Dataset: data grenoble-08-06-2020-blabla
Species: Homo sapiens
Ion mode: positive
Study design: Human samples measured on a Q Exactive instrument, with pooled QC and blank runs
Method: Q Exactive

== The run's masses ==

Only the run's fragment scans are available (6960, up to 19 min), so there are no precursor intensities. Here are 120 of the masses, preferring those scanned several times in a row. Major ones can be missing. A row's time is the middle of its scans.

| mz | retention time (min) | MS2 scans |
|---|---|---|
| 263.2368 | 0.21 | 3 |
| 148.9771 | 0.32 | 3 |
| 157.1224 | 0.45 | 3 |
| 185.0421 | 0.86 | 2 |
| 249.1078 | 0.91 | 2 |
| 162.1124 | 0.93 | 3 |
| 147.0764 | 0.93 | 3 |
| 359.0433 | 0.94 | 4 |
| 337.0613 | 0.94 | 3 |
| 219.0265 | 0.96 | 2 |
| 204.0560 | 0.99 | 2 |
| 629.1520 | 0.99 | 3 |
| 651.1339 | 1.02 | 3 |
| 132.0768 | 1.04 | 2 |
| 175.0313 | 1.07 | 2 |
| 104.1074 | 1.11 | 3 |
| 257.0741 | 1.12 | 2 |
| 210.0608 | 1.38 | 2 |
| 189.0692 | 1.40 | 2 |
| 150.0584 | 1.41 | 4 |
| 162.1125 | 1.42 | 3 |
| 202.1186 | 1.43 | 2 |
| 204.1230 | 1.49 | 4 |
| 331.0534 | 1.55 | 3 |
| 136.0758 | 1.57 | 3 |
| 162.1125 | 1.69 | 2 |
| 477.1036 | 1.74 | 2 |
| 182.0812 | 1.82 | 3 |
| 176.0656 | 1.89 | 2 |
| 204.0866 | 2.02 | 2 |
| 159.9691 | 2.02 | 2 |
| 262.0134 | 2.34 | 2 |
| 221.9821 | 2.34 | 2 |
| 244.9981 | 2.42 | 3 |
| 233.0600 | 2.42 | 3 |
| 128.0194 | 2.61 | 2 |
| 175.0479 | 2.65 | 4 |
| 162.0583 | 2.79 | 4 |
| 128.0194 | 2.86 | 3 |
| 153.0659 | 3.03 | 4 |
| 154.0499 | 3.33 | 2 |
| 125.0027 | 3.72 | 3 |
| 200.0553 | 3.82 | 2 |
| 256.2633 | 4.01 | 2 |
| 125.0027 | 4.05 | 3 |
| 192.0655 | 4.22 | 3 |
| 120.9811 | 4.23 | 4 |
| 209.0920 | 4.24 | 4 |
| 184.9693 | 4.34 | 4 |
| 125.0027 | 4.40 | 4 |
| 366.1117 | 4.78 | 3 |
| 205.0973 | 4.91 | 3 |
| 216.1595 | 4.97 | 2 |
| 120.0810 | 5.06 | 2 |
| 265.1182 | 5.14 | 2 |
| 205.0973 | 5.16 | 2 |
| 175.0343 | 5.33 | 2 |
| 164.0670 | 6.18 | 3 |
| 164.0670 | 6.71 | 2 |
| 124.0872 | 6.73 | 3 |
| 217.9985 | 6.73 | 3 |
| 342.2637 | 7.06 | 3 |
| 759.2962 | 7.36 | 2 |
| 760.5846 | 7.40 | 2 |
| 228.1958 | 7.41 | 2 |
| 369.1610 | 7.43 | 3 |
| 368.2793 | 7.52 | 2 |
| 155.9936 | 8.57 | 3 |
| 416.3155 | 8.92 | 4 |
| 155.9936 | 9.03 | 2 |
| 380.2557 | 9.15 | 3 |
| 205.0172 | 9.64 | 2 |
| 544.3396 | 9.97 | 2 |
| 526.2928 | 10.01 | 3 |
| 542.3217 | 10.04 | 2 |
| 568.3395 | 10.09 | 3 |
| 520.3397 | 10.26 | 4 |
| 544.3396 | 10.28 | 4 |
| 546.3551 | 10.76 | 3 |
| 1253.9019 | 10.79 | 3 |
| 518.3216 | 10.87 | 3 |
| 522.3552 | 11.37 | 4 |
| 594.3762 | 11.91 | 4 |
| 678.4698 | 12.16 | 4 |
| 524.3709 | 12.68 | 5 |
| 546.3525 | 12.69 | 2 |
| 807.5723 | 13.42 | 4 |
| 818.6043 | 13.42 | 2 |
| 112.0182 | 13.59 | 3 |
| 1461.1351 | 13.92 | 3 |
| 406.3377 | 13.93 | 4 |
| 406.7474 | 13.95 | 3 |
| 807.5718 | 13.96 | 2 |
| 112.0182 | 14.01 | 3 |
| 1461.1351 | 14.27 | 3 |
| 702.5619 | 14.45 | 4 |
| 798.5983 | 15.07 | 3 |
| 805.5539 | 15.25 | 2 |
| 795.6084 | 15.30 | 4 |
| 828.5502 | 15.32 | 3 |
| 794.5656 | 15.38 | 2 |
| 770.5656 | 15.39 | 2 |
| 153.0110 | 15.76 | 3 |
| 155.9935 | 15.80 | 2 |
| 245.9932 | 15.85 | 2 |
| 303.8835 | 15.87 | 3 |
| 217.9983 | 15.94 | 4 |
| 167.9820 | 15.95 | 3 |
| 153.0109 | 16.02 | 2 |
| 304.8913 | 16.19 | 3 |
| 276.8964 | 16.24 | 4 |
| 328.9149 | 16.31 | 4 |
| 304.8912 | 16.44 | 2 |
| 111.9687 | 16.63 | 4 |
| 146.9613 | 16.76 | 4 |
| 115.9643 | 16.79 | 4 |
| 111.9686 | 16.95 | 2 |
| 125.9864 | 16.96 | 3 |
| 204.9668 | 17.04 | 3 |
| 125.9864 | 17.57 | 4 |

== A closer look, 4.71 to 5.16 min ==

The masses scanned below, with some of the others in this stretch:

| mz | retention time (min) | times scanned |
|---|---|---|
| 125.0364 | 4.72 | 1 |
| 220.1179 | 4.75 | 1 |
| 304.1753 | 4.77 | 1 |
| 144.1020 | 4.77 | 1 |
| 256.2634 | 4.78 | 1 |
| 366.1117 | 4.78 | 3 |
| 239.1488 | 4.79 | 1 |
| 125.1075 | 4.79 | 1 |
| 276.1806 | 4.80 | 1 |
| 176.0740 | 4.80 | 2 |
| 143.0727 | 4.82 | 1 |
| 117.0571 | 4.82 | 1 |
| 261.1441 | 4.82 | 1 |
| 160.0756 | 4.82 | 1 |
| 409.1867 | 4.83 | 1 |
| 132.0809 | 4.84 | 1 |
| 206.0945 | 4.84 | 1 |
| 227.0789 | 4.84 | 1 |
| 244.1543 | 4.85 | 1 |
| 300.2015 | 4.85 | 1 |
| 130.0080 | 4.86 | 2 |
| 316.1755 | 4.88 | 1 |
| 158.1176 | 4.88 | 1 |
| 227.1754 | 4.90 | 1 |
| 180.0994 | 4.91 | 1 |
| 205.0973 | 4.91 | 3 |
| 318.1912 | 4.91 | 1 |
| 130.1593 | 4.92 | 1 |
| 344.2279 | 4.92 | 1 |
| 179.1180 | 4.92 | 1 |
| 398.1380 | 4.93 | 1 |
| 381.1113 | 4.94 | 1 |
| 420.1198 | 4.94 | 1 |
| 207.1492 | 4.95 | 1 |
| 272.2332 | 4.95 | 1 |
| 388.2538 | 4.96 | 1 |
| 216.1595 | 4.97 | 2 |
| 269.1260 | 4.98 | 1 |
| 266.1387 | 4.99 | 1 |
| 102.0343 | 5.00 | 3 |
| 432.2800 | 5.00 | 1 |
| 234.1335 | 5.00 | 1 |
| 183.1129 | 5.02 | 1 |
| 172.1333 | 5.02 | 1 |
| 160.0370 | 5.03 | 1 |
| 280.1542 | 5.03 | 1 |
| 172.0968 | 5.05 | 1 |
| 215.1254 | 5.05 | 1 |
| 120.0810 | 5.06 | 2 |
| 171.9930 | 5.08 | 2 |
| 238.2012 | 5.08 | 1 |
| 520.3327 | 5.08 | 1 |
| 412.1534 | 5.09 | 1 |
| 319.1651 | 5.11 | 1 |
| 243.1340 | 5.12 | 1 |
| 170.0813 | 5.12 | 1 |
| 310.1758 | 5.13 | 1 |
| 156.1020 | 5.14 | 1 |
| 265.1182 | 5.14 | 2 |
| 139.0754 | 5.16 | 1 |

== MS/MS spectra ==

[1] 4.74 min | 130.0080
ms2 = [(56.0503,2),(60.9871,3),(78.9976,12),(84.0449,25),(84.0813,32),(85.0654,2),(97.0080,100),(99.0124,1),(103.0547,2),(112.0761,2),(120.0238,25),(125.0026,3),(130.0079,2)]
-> Probably not a sample metabolite as such: aluminium adduct ion, AlC3H5NO3+. Estimated probability 0.52.

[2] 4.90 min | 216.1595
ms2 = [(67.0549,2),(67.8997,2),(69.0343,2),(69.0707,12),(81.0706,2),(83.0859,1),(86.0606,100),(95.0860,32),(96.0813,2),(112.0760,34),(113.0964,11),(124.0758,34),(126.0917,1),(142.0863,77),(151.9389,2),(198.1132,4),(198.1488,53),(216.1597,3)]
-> C11H22NO3+; most likely C11H21NO3 as [M+H]+. No structure assigned. Estimated probability 0.88.
Peaks:
  216.1597: C11H22NO3+ (precursor)
  198.1488: C11H20NO2+ (loss of H2O)
  142.0863: C7H12NO2+ (loss of C4H10O)
  113.0964: C7H13O+
  112.0760: C6H10NO+
  95.0860: C7H11+
  86.0606: C4H8NO+
  69.0707: C5H9+

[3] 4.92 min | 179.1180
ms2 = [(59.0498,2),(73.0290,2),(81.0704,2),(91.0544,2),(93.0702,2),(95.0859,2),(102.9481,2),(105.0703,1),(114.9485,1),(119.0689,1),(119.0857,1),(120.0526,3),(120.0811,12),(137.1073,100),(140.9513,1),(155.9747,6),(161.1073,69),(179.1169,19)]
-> The ion is C10H15N2O+. Estimated probability 1.00. Likely class: Benzene and substituted derivatives.
Peaks:
  179.1169: C10H15N2O+ (precursor)
  161.1073: C10H13N2+ (loss of H2O)
  137.1073: C8H13N2+ (loss of C2H2O)
  120.0811: C8H10N+ (loss of C2H5NO)

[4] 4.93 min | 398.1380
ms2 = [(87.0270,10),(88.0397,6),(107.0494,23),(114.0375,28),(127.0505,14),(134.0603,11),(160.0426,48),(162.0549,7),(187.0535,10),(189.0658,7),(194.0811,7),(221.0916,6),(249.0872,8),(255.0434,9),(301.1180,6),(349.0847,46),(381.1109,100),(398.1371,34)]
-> The ion is C17H24N3O6S+.

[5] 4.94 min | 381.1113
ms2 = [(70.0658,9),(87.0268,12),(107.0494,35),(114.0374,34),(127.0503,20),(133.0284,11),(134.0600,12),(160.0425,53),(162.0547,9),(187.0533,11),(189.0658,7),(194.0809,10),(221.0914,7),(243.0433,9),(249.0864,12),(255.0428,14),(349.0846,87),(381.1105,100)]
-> C17H21N2O6S+; most likely C17H20N2O6S as [M+H]+. No structure assigned. Estimated probability 0.99. Likely class: Peptidomimetics.
Candidates for C17H20N2O6S [M+H]+, with the chance of each:
  COC1(NC(=O)COc2ccccc2)C(=O)N2C(C(=O)O)C(C)(C)SC21: 0.14
  something else: 0.86
Peaks:
  381.1105: C17H21N2O6S+ (precursor)
  243.0433: C9H11N2O4S+
  194.0809: C10H12NO3+
  189.0658: C10H9N2O2+
  187.0533: C7H11N2O2S+
  162.0547: C9H8NO2+
  160.0425: C6H10NO2S+
  134.0600: C8H8NO+
  133.0284: C8H5O2+
  127.0503: C5H7N2O2+
  114.0374: C5H8NS+
  107.0494: C7H7O+
  87.0268: C4H7S+
  70.0658: C4H8N+

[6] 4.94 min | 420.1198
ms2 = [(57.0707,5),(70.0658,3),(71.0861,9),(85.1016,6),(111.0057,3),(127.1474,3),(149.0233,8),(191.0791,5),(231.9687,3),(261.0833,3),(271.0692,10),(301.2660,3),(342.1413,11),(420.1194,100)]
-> The ion is C17H23N3NaO6S+. Another ion of the same compound would help confirm this. Estimated probability 0.96.
Peaks:
  420.1194: C17H23N3NaO6S+ (precursor)
  271.0692: C12H12N2NaO4+
  261.0833: C14H15NO2S+•
  191.0791: C8H12N2NaO2+
  149.0233: C8H5O3+
  111.0057: C3H4NaO3+
  85.1016: C6H13+
  71.0861: C5H11+
  70.0658: C4H8N+
  57.0707: C4H9+

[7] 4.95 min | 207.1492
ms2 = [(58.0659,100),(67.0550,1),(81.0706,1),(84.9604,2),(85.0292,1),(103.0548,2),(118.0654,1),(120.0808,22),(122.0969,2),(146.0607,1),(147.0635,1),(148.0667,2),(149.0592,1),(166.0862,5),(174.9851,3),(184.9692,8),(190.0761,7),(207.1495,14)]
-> [M+H]+ of C12H18N2O; best candidate, uncertain: Norlidocaine, CCNCC(=O)Nc1c(C)cccc1C. Estimated probability 0.59. Likely class: Carboxylic acids and derivatives.
Candidates for C12H18N2O [M+H]+, with the chance of each:
  Norlidocaine, CCNCC(=O)Nc1c(C)cccc1C: 0.59
  something else: 0.41
Peaks:
  207.1495: C12H19N2O+ (precursor)
  120.0808: C8H10N+ (loss of C4H9NO)
  58.0659: C3H8N+

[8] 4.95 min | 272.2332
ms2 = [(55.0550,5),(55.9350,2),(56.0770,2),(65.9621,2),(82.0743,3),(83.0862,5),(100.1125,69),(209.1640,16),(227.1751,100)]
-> Neutral losses: C2H7N to 227.1751. Fragments with one fitting formula: 100.1125 C6H14N+.

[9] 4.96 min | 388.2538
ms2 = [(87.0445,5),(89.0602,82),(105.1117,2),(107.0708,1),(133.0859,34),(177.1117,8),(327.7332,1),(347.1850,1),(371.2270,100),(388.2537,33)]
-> The ion is C16H38NO9+. Estimated probability 0.99. Likely class: Organooxygen compounds.
Peaks:
  388.2537: C16H38NO9+ (precursor)
  133.0859: C6H13O3+
  89.0602: C4H9O2+
  87.0445: C4H7O2+

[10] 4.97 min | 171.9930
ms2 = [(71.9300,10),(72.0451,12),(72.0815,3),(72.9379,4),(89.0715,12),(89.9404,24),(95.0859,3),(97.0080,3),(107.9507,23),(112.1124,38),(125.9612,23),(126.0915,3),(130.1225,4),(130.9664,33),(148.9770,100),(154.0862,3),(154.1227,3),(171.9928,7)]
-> Likely inorganic or metal-containing ion. Estimated probability 0.80.

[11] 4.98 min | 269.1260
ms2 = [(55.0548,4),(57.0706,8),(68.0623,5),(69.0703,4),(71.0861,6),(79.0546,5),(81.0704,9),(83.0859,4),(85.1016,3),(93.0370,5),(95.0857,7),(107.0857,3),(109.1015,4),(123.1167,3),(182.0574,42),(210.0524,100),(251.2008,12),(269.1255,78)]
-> [M+Na]+ of C14H18N2O2, probably Hypaphorine, C[N+](C)(C)C(Cc1c[nH]c2ccccc12)C(=O)O. Estimated probability 0.75.
Candidates, with the chance of each:
  Hypaphorine, C[N+](C)(C)C(Cc1c[nH]c2ccccc12)C(=O)O as [M+Na]+: 0.75
  3-(1H-indol-3-yl)-2-(propylamino)propanoic acid, CCCNC(Cc1c[nH]c2ccccc12)C(=O)O as [M+Na]+: 0.07
  something else: 0.18
Peaks:
  269.1255: C14H18N2NaO2+ (precursor)
  210.0524: C11H9NNaO2+ (loss of C3H9N)
  182.0574: C10H9NNaO+ (loss of C4H9NO)
  95.0857: C7H11+
  83.0859: C6H11+
  81.0704: C6H9+
  79.0546: C6H7+
  71.0861: C5H11+
  69.0703: C5H9+
  57.0706: C4H9+

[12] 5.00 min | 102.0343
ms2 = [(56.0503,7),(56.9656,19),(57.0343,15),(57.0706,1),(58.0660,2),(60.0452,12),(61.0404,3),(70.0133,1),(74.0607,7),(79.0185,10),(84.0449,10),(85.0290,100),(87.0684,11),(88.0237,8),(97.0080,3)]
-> Unknown.

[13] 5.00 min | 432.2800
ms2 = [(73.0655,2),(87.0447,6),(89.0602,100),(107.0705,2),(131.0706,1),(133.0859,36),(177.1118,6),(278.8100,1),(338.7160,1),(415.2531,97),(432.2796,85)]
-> [M+NH4]+ of C18H38O10, probably Nonaethylene glycol, OCCOCCOCCOCCOCCOCCOCCOCCOCCO. Estimated probability 0.86. Likely class: Organooxygen compounds.
Candidates for C18H38O10 [M+NH4]+, with the chance of each:
  Nonaethylene glycol, OCCOCCOCCOCCOCCOCCOCCOCCOCCO: 0.86
  something else: 0.14
Peaks:
  432.2796: C18H42NO10+ (precursor)
  177.1118: C8H17O4+ (*CCOCCOCCOCCO)
  133.0859: C6H13O3+ (*CCOCCOCCO)
  89.0602: C4H9O2+ (*CCOCCO)
  87.0447: C4H7O2+

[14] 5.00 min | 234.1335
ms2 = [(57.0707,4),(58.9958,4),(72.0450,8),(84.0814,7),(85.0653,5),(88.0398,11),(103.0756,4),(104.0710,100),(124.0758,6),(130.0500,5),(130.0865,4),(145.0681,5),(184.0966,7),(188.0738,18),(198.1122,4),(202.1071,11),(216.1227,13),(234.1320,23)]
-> [M+H]+ of C10H19NO5; best candidate, uncertain: Methyl pantothenate, COC(=O)CCNC(=O)C(O)C(C)(C)CO. Estimated probability 0.63. Likely class: Carboxylic acids and derivatives.
Candidates for C10H19NO5 [M+H]+, with the chance of each:
  Methyl pantothenate, COC(=O)CCNC(=O)C(O)C(C)(C)CO: 0.63
  something else: 0.37
Peaks:
  234.1320: C10H20NO5+ (precursor)
  202.1071: C9H16NO4+ (loss of CH4O)
  198.1122: C10H16NO3+ (loss of 2 H2O)
  184.0966: C9H14NO3+
  130.0865: C6H12NO2+
  130.0500: C5H8NO3+
  124.0758: C7H10NO+
  104.0710: C4H10NO2+
  88.0398: C3H6NO2+
  85.0653: C5H9O+
  84.0814: C5H10N+
  72.0450: C3H6NO+

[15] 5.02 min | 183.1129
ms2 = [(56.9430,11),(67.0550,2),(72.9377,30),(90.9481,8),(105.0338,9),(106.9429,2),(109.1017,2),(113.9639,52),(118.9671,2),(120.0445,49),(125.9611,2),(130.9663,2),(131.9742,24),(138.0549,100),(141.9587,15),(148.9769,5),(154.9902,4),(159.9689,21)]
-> Best ion formula, uncertain: C9H15N2O2+. Another ion of the same compound would help confirm this. Some main peaks are unassigned, so the spectrum may be mixed.

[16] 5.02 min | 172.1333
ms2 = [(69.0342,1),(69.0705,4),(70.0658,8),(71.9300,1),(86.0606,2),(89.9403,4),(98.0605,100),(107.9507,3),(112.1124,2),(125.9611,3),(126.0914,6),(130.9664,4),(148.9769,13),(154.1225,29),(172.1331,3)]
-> C9H18NO2+; most likely C9H17NO2 as [M+H]+. No structure assigned. Estimated probability 0.93.
Peaks:
  172.1331: C9H18NO2+ (precursor)
  154.1225: C9H16NO+ (loss of H2O)
  126.0914: C7H12NO+ (loss of C2H6O)
  98.0605: C5H8NO+ (loss of C4H10O)
  70.0658: C4H8N+
  69.0705: C5H9+

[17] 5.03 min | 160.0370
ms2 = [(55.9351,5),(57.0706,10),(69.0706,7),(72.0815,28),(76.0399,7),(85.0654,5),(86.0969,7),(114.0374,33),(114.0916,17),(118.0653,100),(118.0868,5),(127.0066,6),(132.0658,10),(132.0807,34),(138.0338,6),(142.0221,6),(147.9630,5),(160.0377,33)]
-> Fragments with one fitting formula: 76.0399 C2H6NO2+.

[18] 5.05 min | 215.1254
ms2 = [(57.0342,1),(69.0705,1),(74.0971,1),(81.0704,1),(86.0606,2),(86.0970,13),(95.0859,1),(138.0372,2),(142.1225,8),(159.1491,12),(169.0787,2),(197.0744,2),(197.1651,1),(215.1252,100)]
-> Fragments with one fitting formula: 86.0970 C5H12N+. Commonly read as 86.0970 (leucine or isoleucine immonium), though other structures fit.

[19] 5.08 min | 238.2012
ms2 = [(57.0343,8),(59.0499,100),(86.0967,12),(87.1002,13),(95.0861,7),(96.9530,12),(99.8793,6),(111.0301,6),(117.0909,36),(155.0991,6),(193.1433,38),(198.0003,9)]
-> C11H28NO4+; most likely C11H24O4 as [M+NH4]+. No structure assigned. Estimated probability 0.76. Likely class: Organooxygen compounds.
Peaks:
  193.1433: C9H21O4+ (loss of C2H7N)
  117.0909: C6H13O2+
  95.0861: C7H11+
  59.0499: C3H7O+
  57.0343: C3H5O+

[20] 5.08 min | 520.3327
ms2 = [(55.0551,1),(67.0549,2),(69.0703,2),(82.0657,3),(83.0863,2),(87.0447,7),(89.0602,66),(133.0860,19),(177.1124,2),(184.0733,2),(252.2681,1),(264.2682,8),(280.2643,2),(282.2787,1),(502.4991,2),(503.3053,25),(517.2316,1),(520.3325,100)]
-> [M+NH4]+ of C22H46O12: undecaethylene glycol, OCCOCCOCCOCCOCCOCCOCCOCCOCCOCCOCCO. Estimated probability 0.92. Likely class: Organooxygen compounds.
Candidates for C22H46O12 [M+NH4]+, with the chance of each:
  undecaethylene glycol, OCCOCCOCCOCCOCCOCCOCCOCCOCCOCCOCCO: 0.92
  something else: 0.08
Peaks:
  520.3325: C22H50NO12+ (precursor)
  133.0860: C6H13O3+ (*CCOCCOCCO)
  89.0602: C4H9O2+ (*CCOCCO)
  87.0447: C4H7O2+

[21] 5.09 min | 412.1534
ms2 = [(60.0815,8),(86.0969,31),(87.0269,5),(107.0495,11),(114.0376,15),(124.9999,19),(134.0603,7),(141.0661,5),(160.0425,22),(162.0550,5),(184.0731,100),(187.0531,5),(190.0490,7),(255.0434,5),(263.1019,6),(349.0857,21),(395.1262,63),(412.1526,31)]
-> Fragments with one fitting formula: 141.0661 C6H9N2O2+, 107.0495 C7H7O+, 86.0969 C5H12N+, 60.0815 C3H10N+.

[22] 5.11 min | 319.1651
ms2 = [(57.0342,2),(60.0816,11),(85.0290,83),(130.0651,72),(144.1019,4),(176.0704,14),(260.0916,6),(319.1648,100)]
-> [M+H]+ of C17H22N2O4; best candidate, uncertain: C[N+](C)(C)CC(CC(=O)[O-])OC(=O)Cc1c[nH]c2ccccc12. Estimated probability 0.62. Likely class: Indoles and derivatives.
Candidates for C17H22N2O4 [M+H]+, with the chance of each:
  C[N+](C)(C)CC(CC(=O)[O-])OC(=O)Cc1c[nH]c2ccccc12: 0.62
  something else: 0.38
Peaks:
  319.1648: C17H23N2O4+ (precursor)
  176.0704: C10H10NO2+
  144.1019: C7H14NO2+
  130.0651: C9H8N+
  85.0290: C4H5O2+
  60.0816: C3H10N+

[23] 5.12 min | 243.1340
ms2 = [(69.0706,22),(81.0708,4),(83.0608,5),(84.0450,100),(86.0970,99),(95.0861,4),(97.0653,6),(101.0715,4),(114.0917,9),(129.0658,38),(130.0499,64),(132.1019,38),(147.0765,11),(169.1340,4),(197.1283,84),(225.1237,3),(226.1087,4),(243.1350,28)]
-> C11H19N2O4+; most likely C11H18N2O4 as [M+H]+. No structure assigned. Estimated probability 0.81. Likely class: Carboxylic acids and derivatives.
Candidates for C11H18N2O4 [M+H]+, with the chance of each:
  3-(5-butan-2-yl-3,6-dioxopiperazin-2-yl)propanoic acid, CCC(C)C1NC(=O)C(CCC(=O)O)NC1=O: 0.07
  PyroglutamylIsoleucine, CCC(C)C(NC(=O)C1CCC(=O)N1)C(=O)O: 0.06
  Pyroglutamylleucine, CC(C)CC(NC(=O)C1CCC(=O)N1)C(=O)O: 0.05
  something else: 0.82
Peaks:
  243.1350: C11H19N2O4+ (precursor)
  226.1087: C11H16NO4+ (loss of NH3)
  197.1283: C10H17N2O2+ (loss of CH2O2)
  147.0765: C5H11N2O3+ (loss of C6H8O)
  132.1019: C6H14NO2+
  130.0499: C5H8NO3+
  129.0658: C5H9N2O2+
  114.0917: C6H12NO+
  101.0715: C4H9N2O+
  97.0653: C6H9O+
  95.0861: C7H11+
  86.0970: C5H12N+
  84.0450: C4H6NO+
  83.0608: C4H7N2+
  69.0706: C5H9+

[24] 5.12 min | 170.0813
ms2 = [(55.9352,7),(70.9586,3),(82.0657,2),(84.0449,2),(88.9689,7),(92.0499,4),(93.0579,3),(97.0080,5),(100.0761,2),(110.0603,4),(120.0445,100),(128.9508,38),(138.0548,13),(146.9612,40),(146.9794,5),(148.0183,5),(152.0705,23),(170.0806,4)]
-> C8H12NO3+; most likely C8H11NO3 as [M+H]+. No structure assigned. Estimated probability 0.96.
Peaks:
  170.0806: C8H12NO3+ (precursor)
  152.0705: C8H10NO2+ (loss of H2O)
  138.0548: C7H8NO2+ (loss of CH4O)
  120.0445: C7H6NO+
  110.0603: C6H8NO+ (loss of C2H4O2)

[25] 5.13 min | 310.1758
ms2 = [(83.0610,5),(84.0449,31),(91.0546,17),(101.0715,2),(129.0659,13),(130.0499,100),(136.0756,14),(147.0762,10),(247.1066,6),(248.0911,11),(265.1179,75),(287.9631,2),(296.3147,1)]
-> C15H24N3O4+; most likely C15H20N2O4 as [M+NH4]+. No structure assigned. Estimated probability 0.81. Likely class: Carboxylic acids and derivatives.
Candidates for C15H20N2O4 [M+NH4]+, with the chance of each:
  Phenyl-butyryl-glutamine, NC(=O)CCC(NC(=O)CCCc1ccccc1)C(=O)O: 0.14
  something else: 0.86
Peaks:
  147.0762: C5H11N2O3+
  136.0756: C8H10NO+
  130.0499: C5H8NO3+
  129.0659: C5H9N2O2+
  91.0546: C7H7+
  84.0449: C4H6NO+
  83.0610: C4H7N2+

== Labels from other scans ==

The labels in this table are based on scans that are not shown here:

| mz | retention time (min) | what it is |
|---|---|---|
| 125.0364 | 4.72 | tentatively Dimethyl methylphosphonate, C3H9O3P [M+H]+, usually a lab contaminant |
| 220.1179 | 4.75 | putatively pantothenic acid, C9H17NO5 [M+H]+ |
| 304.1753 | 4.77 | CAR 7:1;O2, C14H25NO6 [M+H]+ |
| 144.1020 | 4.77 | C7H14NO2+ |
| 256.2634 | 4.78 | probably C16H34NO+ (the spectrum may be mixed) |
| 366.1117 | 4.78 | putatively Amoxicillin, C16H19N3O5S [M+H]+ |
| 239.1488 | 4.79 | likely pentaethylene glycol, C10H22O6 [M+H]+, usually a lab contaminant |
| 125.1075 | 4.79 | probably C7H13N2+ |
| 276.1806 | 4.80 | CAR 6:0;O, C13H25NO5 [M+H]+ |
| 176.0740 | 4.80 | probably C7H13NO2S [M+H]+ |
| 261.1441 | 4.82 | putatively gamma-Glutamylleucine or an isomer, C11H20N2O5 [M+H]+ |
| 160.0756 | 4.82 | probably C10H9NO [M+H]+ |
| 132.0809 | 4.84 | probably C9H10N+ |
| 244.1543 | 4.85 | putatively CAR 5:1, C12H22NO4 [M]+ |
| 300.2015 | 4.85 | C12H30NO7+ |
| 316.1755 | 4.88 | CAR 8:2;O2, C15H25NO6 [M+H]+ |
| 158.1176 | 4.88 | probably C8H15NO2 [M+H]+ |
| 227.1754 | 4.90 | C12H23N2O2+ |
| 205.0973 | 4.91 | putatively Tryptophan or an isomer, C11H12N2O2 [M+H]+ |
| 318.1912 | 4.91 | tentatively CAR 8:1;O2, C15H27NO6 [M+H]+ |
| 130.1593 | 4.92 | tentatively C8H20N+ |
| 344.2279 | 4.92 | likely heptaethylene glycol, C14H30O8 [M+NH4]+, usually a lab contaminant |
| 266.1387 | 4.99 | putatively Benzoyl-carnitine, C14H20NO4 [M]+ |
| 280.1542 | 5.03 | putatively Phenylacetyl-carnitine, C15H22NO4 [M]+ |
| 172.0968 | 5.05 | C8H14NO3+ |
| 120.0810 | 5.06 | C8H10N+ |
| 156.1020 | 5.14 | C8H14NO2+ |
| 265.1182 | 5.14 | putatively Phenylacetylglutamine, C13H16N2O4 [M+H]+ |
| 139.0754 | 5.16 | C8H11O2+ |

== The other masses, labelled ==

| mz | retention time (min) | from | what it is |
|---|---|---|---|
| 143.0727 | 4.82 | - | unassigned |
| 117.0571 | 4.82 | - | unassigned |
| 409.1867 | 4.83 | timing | probably [2M+H]+ of the molecule that gives 205.0973 (putatively Tryptophan or an isomer) |
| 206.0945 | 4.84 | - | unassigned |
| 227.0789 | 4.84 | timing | probably [M+Na]+ of the molecule that gives 205.0973 (putatively Tryptophan or an isomer) |
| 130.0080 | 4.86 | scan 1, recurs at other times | probably an aluminium adduct ion (perhaps background, or a peak's tail) |
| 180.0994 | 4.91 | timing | probably [M+Na]+ of the molecule that gives 158.1176 (C8H15NO2) |
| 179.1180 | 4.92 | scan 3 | C10H15N2O+ |
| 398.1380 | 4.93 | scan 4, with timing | probably [M+NH4]+ of the molecule that gives 381.1113 (C17H20N2O6S) |
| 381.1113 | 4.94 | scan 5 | probably C17H20N2O6S [M+H]+ |
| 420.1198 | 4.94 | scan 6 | probably C17H23N3NaO6S+ |
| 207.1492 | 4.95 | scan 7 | tentatively Norlidocaine, C12H18N2O [M+H]+ |
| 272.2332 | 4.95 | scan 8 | unassigned |
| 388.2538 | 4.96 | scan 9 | C16H38NO9+ |
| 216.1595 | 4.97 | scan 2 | probably C11H21NO3 [M+H]+ |
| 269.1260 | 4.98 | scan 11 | likely Hypaphorine, C14H18N2O2 [M+Na]+ |
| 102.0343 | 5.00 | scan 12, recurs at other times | unassigned (perhaps background, or a peak's tail) |
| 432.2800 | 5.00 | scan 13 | likely Nonaethylene glycol, C18H38O10 [M+NH4]+, usually a lab contaminant |
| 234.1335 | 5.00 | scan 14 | tentatively Methyl pantothenate, C10H19NO5 [M+H]+ |
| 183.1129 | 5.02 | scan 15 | tentatively C9H15N2O2+ (the spectrum may be mixed) |
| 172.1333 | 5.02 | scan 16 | probably C9H17NO2 [M+H]+ |
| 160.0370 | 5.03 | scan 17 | unassigned |
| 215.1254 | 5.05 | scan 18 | unassigned |
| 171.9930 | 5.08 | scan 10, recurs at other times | probably an inorganic or metal-containing ion (perhaps background, or a peak's tail) |
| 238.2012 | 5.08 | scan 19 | probably C11H24O4 [M+NH4]+ |
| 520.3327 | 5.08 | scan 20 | undecaethylene glycol, C22H46O12 [M+NH4]+, usually a lab contaminant |
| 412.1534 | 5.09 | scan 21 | unassigned |
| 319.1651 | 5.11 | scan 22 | tentatively C[N+](C)(C)CC(CC(=O)[O-])OC(=O)Cc1c[nH]c2ccccc12, C17H22N2O4 [M+H]+ |
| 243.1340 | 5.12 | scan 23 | probably C11H18N2O4 [M+H]+ |
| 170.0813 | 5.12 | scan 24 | probably C8H11NO3 [M+H]+ |
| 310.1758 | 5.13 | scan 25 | probably C15H20N2O4 [M+NH4]+ |

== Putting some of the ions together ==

- At 4.88 min, 2 masses probably come from one molecule, C8H15NO2: 158.1176 [M+H]+ and 180.0994 [M+Na]+.
- At 4.91 min, 3 masses probably come from one molecule, putatively Tryptophan or an isomer (C11H12N2O2): 205.0973 [M+H]+, 227.0789 [M+Na]+ and 409.1867 [2M+H]+.
- At 4.94 min, 2 masses probably come from one molecule, C17H20N2O6S: 381.1113 [M+H]+ and 398.1380 [M+NH4]+.